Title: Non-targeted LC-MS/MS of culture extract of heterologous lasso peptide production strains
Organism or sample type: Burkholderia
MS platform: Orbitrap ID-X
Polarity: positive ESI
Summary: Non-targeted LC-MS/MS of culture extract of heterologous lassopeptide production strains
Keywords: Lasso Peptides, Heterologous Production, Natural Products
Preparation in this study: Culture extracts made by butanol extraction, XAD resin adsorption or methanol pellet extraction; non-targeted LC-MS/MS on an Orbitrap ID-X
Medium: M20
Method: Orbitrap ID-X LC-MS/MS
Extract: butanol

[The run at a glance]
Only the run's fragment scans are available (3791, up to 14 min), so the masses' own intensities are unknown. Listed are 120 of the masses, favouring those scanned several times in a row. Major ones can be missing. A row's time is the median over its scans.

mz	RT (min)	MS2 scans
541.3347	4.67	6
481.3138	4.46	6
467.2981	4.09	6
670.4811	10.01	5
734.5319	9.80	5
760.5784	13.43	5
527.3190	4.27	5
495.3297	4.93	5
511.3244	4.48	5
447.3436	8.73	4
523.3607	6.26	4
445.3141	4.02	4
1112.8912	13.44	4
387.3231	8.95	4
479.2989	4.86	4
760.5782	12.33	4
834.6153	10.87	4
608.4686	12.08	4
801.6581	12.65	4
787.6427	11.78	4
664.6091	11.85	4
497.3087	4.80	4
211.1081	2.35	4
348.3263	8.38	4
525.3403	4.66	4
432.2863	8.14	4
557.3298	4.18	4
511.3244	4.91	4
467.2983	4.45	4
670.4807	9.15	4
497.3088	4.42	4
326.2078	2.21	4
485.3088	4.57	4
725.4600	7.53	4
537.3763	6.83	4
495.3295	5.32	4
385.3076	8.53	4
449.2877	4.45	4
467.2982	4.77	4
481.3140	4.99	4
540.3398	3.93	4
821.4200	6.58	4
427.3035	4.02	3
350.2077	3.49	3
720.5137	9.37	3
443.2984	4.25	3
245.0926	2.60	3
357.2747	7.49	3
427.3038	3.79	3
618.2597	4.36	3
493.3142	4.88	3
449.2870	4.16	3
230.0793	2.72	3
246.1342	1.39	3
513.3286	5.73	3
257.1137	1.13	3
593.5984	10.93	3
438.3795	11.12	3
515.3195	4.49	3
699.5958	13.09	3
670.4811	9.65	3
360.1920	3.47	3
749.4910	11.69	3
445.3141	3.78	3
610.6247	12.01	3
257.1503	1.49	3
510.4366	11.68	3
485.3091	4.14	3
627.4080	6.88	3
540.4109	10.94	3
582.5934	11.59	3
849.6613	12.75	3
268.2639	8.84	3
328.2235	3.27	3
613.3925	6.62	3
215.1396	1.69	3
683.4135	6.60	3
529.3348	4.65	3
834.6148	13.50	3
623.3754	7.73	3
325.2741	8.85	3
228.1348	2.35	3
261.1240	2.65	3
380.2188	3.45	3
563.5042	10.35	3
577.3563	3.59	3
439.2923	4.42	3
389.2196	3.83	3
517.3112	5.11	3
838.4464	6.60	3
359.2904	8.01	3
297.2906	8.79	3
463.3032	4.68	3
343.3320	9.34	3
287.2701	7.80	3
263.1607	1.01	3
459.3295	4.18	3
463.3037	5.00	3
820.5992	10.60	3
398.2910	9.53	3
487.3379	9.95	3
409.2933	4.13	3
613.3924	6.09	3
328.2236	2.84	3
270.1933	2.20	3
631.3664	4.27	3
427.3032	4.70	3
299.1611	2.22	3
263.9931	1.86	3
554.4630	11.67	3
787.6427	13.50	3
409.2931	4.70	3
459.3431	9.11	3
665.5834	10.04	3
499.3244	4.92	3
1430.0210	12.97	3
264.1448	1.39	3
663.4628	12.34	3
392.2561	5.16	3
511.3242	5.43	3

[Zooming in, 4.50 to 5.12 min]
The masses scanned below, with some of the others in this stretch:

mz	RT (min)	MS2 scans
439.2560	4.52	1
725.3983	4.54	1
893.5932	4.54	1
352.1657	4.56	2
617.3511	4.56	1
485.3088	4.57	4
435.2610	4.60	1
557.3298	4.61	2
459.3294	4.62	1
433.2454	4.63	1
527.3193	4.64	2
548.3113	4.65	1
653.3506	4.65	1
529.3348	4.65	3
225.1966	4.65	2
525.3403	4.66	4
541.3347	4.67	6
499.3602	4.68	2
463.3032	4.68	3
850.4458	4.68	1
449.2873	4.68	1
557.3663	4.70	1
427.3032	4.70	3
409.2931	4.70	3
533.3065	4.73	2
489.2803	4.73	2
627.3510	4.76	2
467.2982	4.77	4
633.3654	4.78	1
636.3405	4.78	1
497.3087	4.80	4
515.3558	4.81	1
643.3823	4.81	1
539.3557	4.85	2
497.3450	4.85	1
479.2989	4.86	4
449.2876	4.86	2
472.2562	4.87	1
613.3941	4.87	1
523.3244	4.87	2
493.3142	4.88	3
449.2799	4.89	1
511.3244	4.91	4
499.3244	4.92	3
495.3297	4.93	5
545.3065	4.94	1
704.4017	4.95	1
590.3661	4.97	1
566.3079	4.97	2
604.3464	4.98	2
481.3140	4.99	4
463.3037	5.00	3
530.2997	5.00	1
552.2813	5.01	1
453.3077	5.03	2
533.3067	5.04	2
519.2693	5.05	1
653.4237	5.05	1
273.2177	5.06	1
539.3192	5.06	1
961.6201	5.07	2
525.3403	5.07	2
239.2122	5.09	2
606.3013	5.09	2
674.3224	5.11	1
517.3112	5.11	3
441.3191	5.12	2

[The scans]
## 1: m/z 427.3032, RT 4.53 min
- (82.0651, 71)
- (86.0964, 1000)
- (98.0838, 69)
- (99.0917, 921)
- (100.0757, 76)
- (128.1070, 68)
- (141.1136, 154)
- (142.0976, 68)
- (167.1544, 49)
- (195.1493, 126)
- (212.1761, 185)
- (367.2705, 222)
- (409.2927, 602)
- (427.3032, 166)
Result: Putatively leupeptin (C20H38N6O4, [M+H]+): CC(=O)NC(CC(C)C)C(=O)NC(CC(C)C)C(=O)NC(C=O)CCCN=C(N)N A positional isomer or stereoisomer could give the same spectrum.
Annotated peaks:
  82.0651 C5H8N+
  86.0964 C5H12N+
  99.0917 C5H11N2+
  100.0757 C5H10NO+
  128.1070 C7H14NO+
  141.1136 C6H13N4+
  142.0976 C6H12N3O+
  167.1544 C10H19N2+
  195.1493 C11H19N2O+
  212.1761 C11H22N3O+
  367.2705 C19H35N4O3+ loss of CH4N2O
  409.2927 C20H37N6O3+ loss of H2O
  427.3032 precursor

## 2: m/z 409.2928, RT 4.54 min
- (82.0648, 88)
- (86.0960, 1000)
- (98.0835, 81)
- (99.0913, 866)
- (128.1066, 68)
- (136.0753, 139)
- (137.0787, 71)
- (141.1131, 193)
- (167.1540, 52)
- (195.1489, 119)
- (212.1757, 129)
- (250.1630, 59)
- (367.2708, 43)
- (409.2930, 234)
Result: Elutes with scan 1, and the two masses fit one molecule, C20H38N6O4, as [M+H]+ there and [M+H-H2O]+ here. The ion is then C20H37N6O3+.
Annotated peaks:
  82.0648 C5H8N+
  86.0960 C5H12N+
  99.0913 C5H11N2+
  128.1066 C7H14NO+
  136.0753 C8H10NO+
  141.1131 C6H13N4+
  167.1540 C10H19N2+
  195.1489 C11H19N2O+
  212.1757 C11H22N3O+
  367.2708 C19H35N4O3+ loss of CH2N2
  409.2930 precursor

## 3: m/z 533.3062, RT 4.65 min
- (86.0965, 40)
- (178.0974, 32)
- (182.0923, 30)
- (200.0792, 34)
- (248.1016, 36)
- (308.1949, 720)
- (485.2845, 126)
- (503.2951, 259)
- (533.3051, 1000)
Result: Mass differences fit CH2O to 503.2951. Fragments with one fitting formula: 86.0965 C5H12N+. No confident formula. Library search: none.

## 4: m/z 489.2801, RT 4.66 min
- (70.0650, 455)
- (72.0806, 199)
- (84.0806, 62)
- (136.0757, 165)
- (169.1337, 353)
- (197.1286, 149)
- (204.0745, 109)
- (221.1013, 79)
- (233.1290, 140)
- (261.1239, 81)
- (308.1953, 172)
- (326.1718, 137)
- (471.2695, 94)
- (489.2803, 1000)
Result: Likely formula C22H38N6O5 ([M+Na]+, ion C22H38N6NaO5+). A better scan would help confirm this. (p = 0.82).
Annotated peaks:
  70.0650 C4H8N+
  72.0806 C4H10N+
  84.0806 C5H10N+
  136.0757 C8H10NO+
  169.1337 C9H17N2O+
  197.1286 C10H17N2O2+
  204.0745 C8H11N3NaO2+
  221.1013 C8H14N4NaO2+
  233.1290 C13H17N2O2+
  308.1953 C14H27N3NaO3+
  471.2695 C22H36N6NaO4+ loss of H2O
  489.2803 precursor

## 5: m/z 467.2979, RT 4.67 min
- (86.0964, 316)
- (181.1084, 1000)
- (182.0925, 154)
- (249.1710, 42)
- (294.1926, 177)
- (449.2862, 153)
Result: Elutes with scan 4, and the two masses fit one molecule, C22H38N6O5, as [M+Na]+ there and [M+H]+ here. That would make the ion C22H39N6O5+.
Annotated peaks:
  86.0964 C5H12N+
  181.1084 C8H13N4O+
  182.0925 C8H12N3O2+
  249.1710 C13H21N4O+
  294.1926 C14H24N5O2+
  449.2862 C22H37N6O4+ loss of H2O

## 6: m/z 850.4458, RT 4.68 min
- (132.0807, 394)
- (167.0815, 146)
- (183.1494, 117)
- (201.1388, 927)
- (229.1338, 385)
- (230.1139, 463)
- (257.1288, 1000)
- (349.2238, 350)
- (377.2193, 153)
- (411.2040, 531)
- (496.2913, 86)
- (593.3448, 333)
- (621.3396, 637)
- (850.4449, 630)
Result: Best ion formula, uncertain: C42H60N9O10+. (p = 0.59).
Annotated peaks:
  132.0807 C9H10N+
  167.0815 C8H11N2O2+
  183.1494 C10H19N2O+
  201.1388 C13H17N2+
  229.1338 C14H17N2O+
  257.1288 C15H17N2O2+
  349.2238 C18H29N4O3+
  850.4449 precursor

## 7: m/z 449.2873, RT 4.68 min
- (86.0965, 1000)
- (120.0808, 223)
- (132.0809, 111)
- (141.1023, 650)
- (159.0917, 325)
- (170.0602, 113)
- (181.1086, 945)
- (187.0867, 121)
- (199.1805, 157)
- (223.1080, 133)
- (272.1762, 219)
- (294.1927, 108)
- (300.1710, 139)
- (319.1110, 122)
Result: [M+Na]+ of C20H38N6O4; a weak lead is leupeptin, CC(=O)NC(CC(C)C)C(=O)NC(CC(C)C)C(=O)NC(C=O)CCCNC(=N)N or something close to it. This ion alone may not settle the call. (p = 0.58).
Annotated peaks:
  86.0965 C5H12N+
  120.0808 C8H10N+
  132.0809 C9H10N+
  141.1023 C7H13N2O+
  159.0917 C10H11N2+
  170.0602 C11H8NO+
  181.1086 C8H13N4O+
  187.0867 C11H11N2O+
  199.1805 C11H23N2O+
  223.1080 C11H15N2O3+
  294.1927 C14H24N5O2+
  300.1710 C17H22N3O2+

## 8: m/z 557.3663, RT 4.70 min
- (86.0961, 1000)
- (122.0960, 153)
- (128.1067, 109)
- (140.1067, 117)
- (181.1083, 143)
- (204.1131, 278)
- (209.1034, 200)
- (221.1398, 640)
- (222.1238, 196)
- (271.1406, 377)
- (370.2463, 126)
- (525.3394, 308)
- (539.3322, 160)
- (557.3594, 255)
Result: Mass differences fit CH4O to 525.3394. Fragments with one fitting formula: 122.0960 C8H12N+, 86.0961 C5H12N+. Commonly read as 86.0961 (leucine or isoleucine immonium), though other structures fit. No confident formula. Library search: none.

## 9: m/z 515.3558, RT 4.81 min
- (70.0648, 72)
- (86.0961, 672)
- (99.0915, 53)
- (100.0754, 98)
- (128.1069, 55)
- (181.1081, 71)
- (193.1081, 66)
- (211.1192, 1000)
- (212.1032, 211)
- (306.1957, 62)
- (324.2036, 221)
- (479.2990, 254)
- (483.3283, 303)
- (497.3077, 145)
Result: Mass differences fit CH4O to 483.3283. Fragments with one fitting formula: 128.1069 C7H14NO+, 99.0915 C5H11N2+, 86.0961 C5H12N+, 70.0648 C4H8N+. Commonly read as 86.0961 (leucine or isoleucine immonium), though other structures fit. No confident formula. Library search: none.

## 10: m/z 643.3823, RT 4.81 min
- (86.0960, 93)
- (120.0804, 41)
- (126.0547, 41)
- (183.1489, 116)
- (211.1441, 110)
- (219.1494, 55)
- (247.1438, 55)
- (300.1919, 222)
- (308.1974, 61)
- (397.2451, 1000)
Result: Best ion formula, uncertain: C33H51N6O7+. This ion alone may not settle the call. (p = 0.62).
Annotated peaks:
  86.0960 C5H12N+
  120.0804 C8H10N+
  126.0547 C6H8NO2+
  183.1489 C10H19N2O+
  211.1441 C11H19N2O2+
  219.1494 C13H19N2O+
  247.1438 C14H19N2O2+
  300.1919 C14H26N3O4+
  308.1974 C16H26N3O3+
  397.2451 C19H33N4O5+

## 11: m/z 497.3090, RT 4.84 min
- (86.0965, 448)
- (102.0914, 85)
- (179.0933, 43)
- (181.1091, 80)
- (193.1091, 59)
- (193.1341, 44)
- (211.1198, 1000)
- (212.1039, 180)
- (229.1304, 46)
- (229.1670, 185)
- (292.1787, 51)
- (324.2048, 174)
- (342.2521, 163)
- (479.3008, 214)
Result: Best ion formula, uncertain: C23H41N6O6+. (p = 0.75).
Annotated peaks:
  86.0965 C5H12N+
  102.0914 C5H12NO+
  179.0933 C8H11N4O+
  181.1091 C8H13N4O+
  193.1091 C9H13N4O+
  193.1341 C11H17N2O+
  211.1198 C9H15N4O2+
  229.1304 C9H17N4O3+
  324.2048 C17H28N2O4+•

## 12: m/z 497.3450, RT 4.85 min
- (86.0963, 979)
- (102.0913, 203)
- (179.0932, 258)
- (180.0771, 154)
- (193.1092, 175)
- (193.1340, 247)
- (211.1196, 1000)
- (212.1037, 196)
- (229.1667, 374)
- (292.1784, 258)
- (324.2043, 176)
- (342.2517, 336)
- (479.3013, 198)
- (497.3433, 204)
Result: Fragments with one fitting formula: 102.0913 C5H12NO+, 86.0963 C5H12N+. Commonly read as 86.0963 (leucine or isoleucine immonium), though other structures fit. No confident formula. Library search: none.

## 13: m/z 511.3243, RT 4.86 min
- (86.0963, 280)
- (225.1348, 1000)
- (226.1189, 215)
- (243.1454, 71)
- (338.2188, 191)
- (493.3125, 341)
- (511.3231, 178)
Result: Best ion formula, uncertain: C24H43N6O6+. (p = 0.84).
Annotated peaks:
  86.0963 C5H12N+
  225.1348 C10H17N4O2+
  226.1189 C10H16N3O3+
  243.1454 C10H19N4O3+
  338.2188 C16H28N5O3+
  493.3125 C24H41N6O5+ loss of H2O
  511.3231 precursor

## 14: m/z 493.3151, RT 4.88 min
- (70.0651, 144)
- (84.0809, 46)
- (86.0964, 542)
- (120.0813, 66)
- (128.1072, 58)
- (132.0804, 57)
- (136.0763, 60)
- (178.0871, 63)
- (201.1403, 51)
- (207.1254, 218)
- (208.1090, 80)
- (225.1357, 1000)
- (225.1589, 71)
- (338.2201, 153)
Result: Best ion formula, uncertain: C24H41N6O5+. This ion alone may not settle the call. (p = 0.77).
Annotated peaks:
  70.0651 C4H8N+
  84.0809 C5H10N+
  86.0964 C5H12N+
  120.0813 C8H10N+
  128.1072 C7H14NO+
  132.0804 C9H10N+
  136.0763 C8H10NO+
  178.0871 C10H12NO2+
  207.1254 C12H17NO2+•
  208.1090 C10H14N3O2+
  225.1589 C12H21N2O2+

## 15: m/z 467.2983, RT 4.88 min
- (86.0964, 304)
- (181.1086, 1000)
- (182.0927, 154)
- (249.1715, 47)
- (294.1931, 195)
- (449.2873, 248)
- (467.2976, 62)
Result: This mass peaks at the same time as that of scan 4, and together they fit one molecule, C22H38N6O5, as [M+Na]+ there and [M+H]+ here. The ion is then C22H39N6O5+.
Annotated peaks:
  86.0964 C5H12N+
  181.1086 C8H13N4O+
  182.0927 C8H12N3O2+
  249.1715 C13H21N4O+
  294.1931 C14H24N5O2+
  449.2873 C22H37N6O4+ loss of H2O
  467.2976 precursor

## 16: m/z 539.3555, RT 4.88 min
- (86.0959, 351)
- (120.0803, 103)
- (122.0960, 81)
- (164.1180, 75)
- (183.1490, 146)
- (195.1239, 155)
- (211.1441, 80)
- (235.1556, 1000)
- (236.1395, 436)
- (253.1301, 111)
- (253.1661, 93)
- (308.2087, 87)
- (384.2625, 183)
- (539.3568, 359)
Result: Fragments with one fitting formula: 164.1180 C9H14N3+, 122.0960 C8H12N+, 120.0803 C8H10N+, 86.0959 C5H12N+. Commonly read as 86.0959 (leucine or isoleucine immonium), though other structures fit. No confident formula. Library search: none.

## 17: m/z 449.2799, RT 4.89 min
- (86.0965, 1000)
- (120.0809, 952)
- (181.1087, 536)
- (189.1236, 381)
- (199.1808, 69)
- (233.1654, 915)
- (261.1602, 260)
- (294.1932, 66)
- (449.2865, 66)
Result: Fragments with one fitting formula: 120.0809 C8H10N+, 86.0965 C5H12N+. Commonly read as 120.0809 (phenylalanine immonium), 86.0965 (leucine or isoleucine immonium), though other structures fit. No confident formula. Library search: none.

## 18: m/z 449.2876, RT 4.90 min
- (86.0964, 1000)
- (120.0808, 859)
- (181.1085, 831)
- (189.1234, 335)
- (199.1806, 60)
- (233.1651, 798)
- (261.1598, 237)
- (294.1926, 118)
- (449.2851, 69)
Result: [M+Na]+ of C20H38N6O4; a weak lead is leupeptin, CC(=O)NC(CC(C)C)C(=O)NC(CC(C)C)C(=O)NC(C=O)CCCNC(=N)N or something close to it. This ion alone may not settle the call. (p = 0.52).
Annotated peaks:
  86.0964 C5H12N+
  120.0808 C8H10N+
  181.1085 C8H13N4O+
  189.1234 C8H17N2O3+
  199.1806 C11H23N2O+
  233.1651 C14H21N2O+
  261.1598 C15H21N2O2+
  294.1926 C14H24N5O2+
  449.2851 precursor

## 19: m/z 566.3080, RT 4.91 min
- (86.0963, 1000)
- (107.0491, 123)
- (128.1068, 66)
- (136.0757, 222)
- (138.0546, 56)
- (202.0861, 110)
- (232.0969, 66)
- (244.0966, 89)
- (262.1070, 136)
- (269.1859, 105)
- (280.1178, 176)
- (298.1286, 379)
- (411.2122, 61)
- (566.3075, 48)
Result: Best ion formula, uncertain: C28H44N3O9+. (p = 0.61).
Annotated peaks:
  86.0963 C5H12N+
  107.0491 C7H7O+
  128.1068 C7H14NO+
  136.0757 C8H10NO+
  138.0546 C7H8NO2+
  202.0861 C12H12NO2+
  232.0969 C13H14NO3+
  244.0966 C14H14NO3+
  262.1070 C14H16NO4+
  269.1859 C14H25N2O3+
  280.1178 C14H18NO5+
  298.1286 C14H20NO6+
  411.2122 C20H31N2O7+
  566.3075 precursor

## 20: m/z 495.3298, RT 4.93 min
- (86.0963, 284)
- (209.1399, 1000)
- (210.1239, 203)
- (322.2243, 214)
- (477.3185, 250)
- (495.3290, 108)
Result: Best ion formula, uncertain: C24H43N6O5+. (p = 0.76). Likely class: Carboxylic acids and derivatives.
Annotated peaks:
  86.0963 C5H12N+
  209.1399 C10H17N4O+
  210.1239 C10H16N3O2+
  322.2243 C16H28N5O2+
  477.3185 C24H41N6O4+ loss of H2O
  495.3290 precursor

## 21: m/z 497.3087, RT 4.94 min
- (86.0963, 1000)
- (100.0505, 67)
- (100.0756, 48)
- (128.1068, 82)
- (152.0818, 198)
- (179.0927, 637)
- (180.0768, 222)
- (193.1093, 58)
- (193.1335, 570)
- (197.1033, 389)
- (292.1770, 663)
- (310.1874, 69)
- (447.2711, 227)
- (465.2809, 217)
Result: Best ion formula, uncertain: C23H41N6O6+. A better scan would help confirm this. (p = 0.72).
Annotated peaks:
  86.0963 C5H12N+
  100.0505 C3H6N3O+
  100.0756 C5H10NO+
  128.1068 C7H14NO+
  152.0818 C7H10N3O+
  179.0927 C8H11N4O+
  180.0768 C8H10N3O2+
  193.1093 C9H13N4O+
  193.1335 C11H17N2O+
  197.1033 C8H13N4O2+
  292.1770 C14H22N5O2+
  310.1874 C14H24N5O3+
  447.2711 C22H35N6O4+
  465.2809 C22H37N6O5+ loss of CH4O

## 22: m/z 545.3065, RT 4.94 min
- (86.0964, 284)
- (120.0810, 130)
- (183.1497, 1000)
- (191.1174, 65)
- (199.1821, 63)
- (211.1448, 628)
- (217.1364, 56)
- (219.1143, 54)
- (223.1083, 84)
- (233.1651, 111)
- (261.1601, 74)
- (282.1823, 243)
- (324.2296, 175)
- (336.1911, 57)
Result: Fragments with one fitting formula: 120.0810 C8H10N+, 86.0964 C5H12N+. Commonly read as 86.0964 (leucine or isoleucine immonium), though other structures fit. No confident formula. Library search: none.

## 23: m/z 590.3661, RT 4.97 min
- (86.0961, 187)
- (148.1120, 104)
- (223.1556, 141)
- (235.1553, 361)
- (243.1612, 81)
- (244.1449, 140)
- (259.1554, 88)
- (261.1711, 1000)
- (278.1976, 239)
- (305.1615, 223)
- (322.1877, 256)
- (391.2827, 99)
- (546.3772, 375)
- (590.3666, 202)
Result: Fragments with one fitting formula: 148.1120 C10H14N+, 86.0961 C5H12N+. Commonly read as 86.0961 (leucine or isoleucine immonium), though other structures fit. No confident formula. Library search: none.

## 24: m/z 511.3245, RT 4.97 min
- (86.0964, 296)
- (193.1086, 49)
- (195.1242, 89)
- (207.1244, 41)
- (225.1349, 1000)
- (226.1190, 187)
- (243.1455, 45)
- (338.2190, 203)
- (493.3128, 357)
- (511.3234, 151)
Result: Best ion formula, uncertain: C24H43N6O6+. (p = 0.84).
Annotated peaks:
  86.0964 C5H12N+
  193.1086 C9H13N4O+
  195.1242 C9H15N4O+
  207.1244 C10H15N4O+
  225.1349 C10H17N4O2+
  226.1190 C10H16N3O3+
  243.1455 C10H19N4O3+
  338.2190 C16H28N5O3+
  493.3128 C24H41N6O5+ loss of H2O
  511.3234 precursor

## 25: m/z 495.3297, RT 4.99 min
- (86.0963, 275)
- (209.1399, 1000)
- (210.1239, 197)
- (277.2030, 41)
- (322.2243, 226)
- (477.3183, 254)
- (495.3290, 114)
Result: Best ion formula, uncertain: C24H43N6O5+. (p = 0.76).
Annotated peaks:
  86.0963 C5H12N+
  209.1399 C10H17N4O+
  210.1239 C10H16N3O2+
  277.2030 C15H25N4O+
  322.2243 C16H28N5O2+
  477.3183 C24H41N6O4+ loss of H2O
  495.3290 precursor

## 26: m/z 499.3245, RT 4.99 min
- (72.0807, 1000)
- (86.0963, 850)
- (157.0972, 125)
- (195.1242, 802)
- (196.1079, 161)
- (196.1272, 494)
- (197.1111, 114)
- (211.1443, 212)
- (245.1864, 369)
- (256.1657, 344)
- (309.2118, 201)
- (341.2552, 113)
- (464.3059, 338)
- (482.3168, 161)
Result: Fragments with one fitting formula: 157.0972 C7H13N2O2+, 86.0963 C5H12N+, 72.0807 C4H10N+. Commonly read as 86.0963 (leucine or isoleucine immonium), though other structures fit. No confident formula. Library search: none.

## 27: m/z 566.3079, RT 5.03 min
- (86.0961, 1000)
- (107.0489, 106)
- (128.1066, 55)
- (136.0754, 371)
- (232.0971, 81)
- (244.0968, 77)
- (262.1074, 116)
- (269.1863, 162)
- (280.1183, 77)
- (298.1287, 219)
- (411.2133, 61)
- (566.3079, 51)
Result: Best ion formula, uncertain: C28H44N3O9+. (p = 0.61).
Annotated peaks:
  86.0961 C5H12N+
  107.0489 C7H7O+
  128.1066 C7H14NO+
  136.0754 C8H10NO+
  232.0971 C13H14NO3+
  244.0968 C14H14NO3+
  262.1074 C14H16NO4+
  269.1863 C14H25N2O3+
  280.1183 C14H18NO5+
  298.1287 C14H20NO6+
  411.2133 C20H31N2O7+
  566.3079 precursor

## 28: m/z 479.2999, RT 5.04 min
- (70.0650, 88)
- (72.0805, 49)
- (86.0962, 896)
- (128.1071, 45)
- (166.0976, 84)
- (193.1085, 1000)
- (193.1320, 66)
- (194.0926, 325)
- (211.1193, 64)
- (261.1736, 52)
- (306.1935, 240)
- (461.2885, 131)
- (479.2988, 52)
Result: Mass differences fit H2O to 461.2885. Fragments with one fitting formula: 166.0976 C8H12N3O+, 86.0962 C5H12N+, 70.0650 C4H8N+. Commonly read as 86.0962 (leucine or isoleucine immonium), though other structures fit. No confident formula. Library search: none.

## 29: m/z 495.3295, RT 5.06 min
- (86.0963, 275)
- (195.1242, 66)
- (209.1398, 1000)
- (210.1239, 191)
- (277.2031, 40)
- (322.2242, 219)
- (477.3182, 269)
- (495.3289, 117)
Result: Best ion formula, uncertain: C24H43N6O5+. (p = 0.76).
Annotated peaks:
  86.0963 C5H12N+
  195.1242 C9H15N4O+
  209.1398 C10H17N4O+
  210.1239 C10H16N3O2+
  277.2031 C15H25N4O+
  322.2242 C16H28N5O2+
  477.3182 C24H41N6O4+ loss of H2O
  495.3289 precursor

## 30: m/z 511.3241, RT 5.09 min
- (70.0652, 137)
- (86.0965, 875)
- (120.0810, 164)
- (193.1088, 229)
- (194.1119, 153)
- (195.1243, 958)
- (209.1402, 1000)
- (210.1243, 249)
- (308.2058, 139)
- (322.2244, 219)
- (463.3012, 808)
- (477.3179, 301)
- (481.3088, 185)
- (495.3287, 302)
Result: Best ion formula, uncertain: C24H43N6O6+. A better scan would help confirm this. (p = 0.77).
Annotated peaks:
  70.0652 C4H8N+
  86.0965 C5H12N+
  120.0810 C8H10N+
  193.1088 C9H13N4O+
  195.1243 C9H15N4O+
  209.1402 C10H17N4O+
  210.1243 C10H16N3O2+
  308.2058 C14H30NO6+
  322.2244 C16H28N5O2+
  463.3012 C23H39N6O4+ loss of CH4O2

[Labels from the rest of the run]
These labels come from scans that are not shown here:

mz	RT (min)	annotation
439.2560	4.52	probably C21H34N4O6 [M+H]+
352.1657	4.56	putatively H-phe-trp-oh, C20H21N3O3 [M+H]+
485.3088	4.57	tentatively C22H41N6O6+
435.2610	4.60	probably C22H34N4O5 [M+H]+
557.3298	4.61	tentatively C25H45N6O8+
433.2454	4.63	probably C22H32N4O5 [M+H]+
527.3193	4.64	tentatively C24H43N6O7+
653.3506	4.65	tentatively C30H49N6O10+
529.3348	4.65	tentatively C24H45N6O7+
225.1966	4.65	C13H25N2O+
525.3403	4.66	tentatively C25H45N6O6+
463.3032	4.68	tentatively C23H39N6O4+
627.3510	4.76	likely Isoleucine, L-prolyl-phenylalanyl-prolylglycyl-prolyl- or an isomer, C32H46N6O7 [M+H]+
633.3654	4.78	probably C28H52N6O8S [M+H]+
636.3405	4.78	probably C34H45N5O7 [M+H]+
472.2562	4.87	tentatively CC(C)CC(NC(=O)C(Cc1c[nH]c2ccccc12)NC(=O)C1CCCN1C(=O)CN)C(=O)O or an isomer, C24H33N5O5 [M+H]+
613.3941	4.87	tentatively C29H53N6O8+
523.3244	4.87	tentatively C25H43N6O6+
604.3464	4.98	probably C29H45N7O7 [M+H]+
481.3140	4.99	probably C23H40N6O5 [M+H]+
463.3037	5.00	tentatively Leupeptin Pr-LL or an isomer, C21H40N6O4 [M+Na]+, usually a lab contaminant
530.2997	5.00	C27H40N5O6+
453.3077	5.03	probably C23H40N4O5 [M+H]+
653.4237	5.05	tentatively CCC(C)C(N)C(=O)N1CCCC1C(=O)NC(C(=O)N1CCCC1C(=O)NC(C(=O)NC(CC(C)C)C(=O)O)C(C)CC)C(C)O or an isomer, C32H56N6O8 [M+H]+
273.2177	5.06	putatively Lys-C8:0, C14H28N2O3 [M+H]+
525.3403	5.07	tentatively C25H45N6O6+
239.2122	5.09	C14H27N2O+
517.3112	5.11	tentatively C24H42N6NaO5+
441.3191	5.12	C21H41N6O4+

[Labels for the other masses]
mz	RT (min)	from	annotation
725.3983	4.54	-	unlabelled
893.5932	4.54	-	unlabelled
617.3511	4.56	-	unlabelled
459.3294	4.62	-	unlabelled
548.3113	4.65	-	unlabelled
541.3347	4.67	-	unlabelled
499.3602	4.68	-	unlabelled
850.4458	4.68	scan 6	tentatively C42H60N9O10+
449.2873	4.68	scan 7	tentatively leupeptin or an isomer, C20H38N6O4 [M+Na]+
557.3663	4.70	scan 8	unlabelled
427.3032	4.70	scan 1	putatively leupeptin or an isomer, C20H38N6O4 [M+H]+
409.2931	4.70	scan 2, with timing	probably [M+H-H2O]+ of the molecule that gives 427.3032 (putatively leupeptin or an isomer)
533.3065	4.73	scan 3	unlabelled
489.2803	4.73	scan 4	probably C22H38N6O5 [M+Na]+
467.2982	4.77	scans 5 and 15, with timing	probably [M+H]+ of the molecule that gives 489.2803 (C22H38N6O5)
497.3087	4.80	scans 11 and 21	tentatively C23H41N6O6+
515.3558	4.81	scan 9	unlabelled
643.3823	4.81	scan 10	tentatively C33H51N6O7+
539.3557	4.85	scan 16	unlabelled
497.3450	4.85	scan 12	unlabelled
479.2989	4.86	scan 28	unlabelled
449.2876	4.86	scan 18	tentatively leupeptin or an isomer, C20H38N6O4 [M+Na]+
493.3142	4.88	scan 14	tentatively C24H41N6O5+
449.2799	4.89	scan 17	unlabelled
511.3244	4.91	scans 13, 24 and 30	tentatively C24H43N6O6+
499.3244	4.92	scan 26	unlabelled
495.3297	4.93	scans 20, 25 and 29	tentatively C24H43N6O5+
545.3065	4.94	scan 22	unlabelled
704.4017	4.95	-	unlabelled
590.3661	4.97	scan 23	unlabelled
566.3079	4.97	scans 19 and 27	tentatively C28H44N3O9+
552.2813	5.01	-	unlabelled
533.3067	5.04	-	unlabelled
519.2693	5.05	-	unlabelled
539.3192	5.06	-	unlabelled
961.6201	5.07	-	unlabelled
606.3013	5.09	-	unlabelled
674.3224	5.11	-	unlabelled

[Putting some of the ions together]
- At 4.70 min, 2 masses probably come from one molecule, putatively leupeptin or an isomer (C20H38N6O4): 427.3032 [M+H]+ and 409.2931 [M+H-H2O]+.
- At 4.73 min, 2 masses probably come from one molecule, C22H38N6O5: 489.2803 [M+Na]+ and 467.2982 [M+H]+.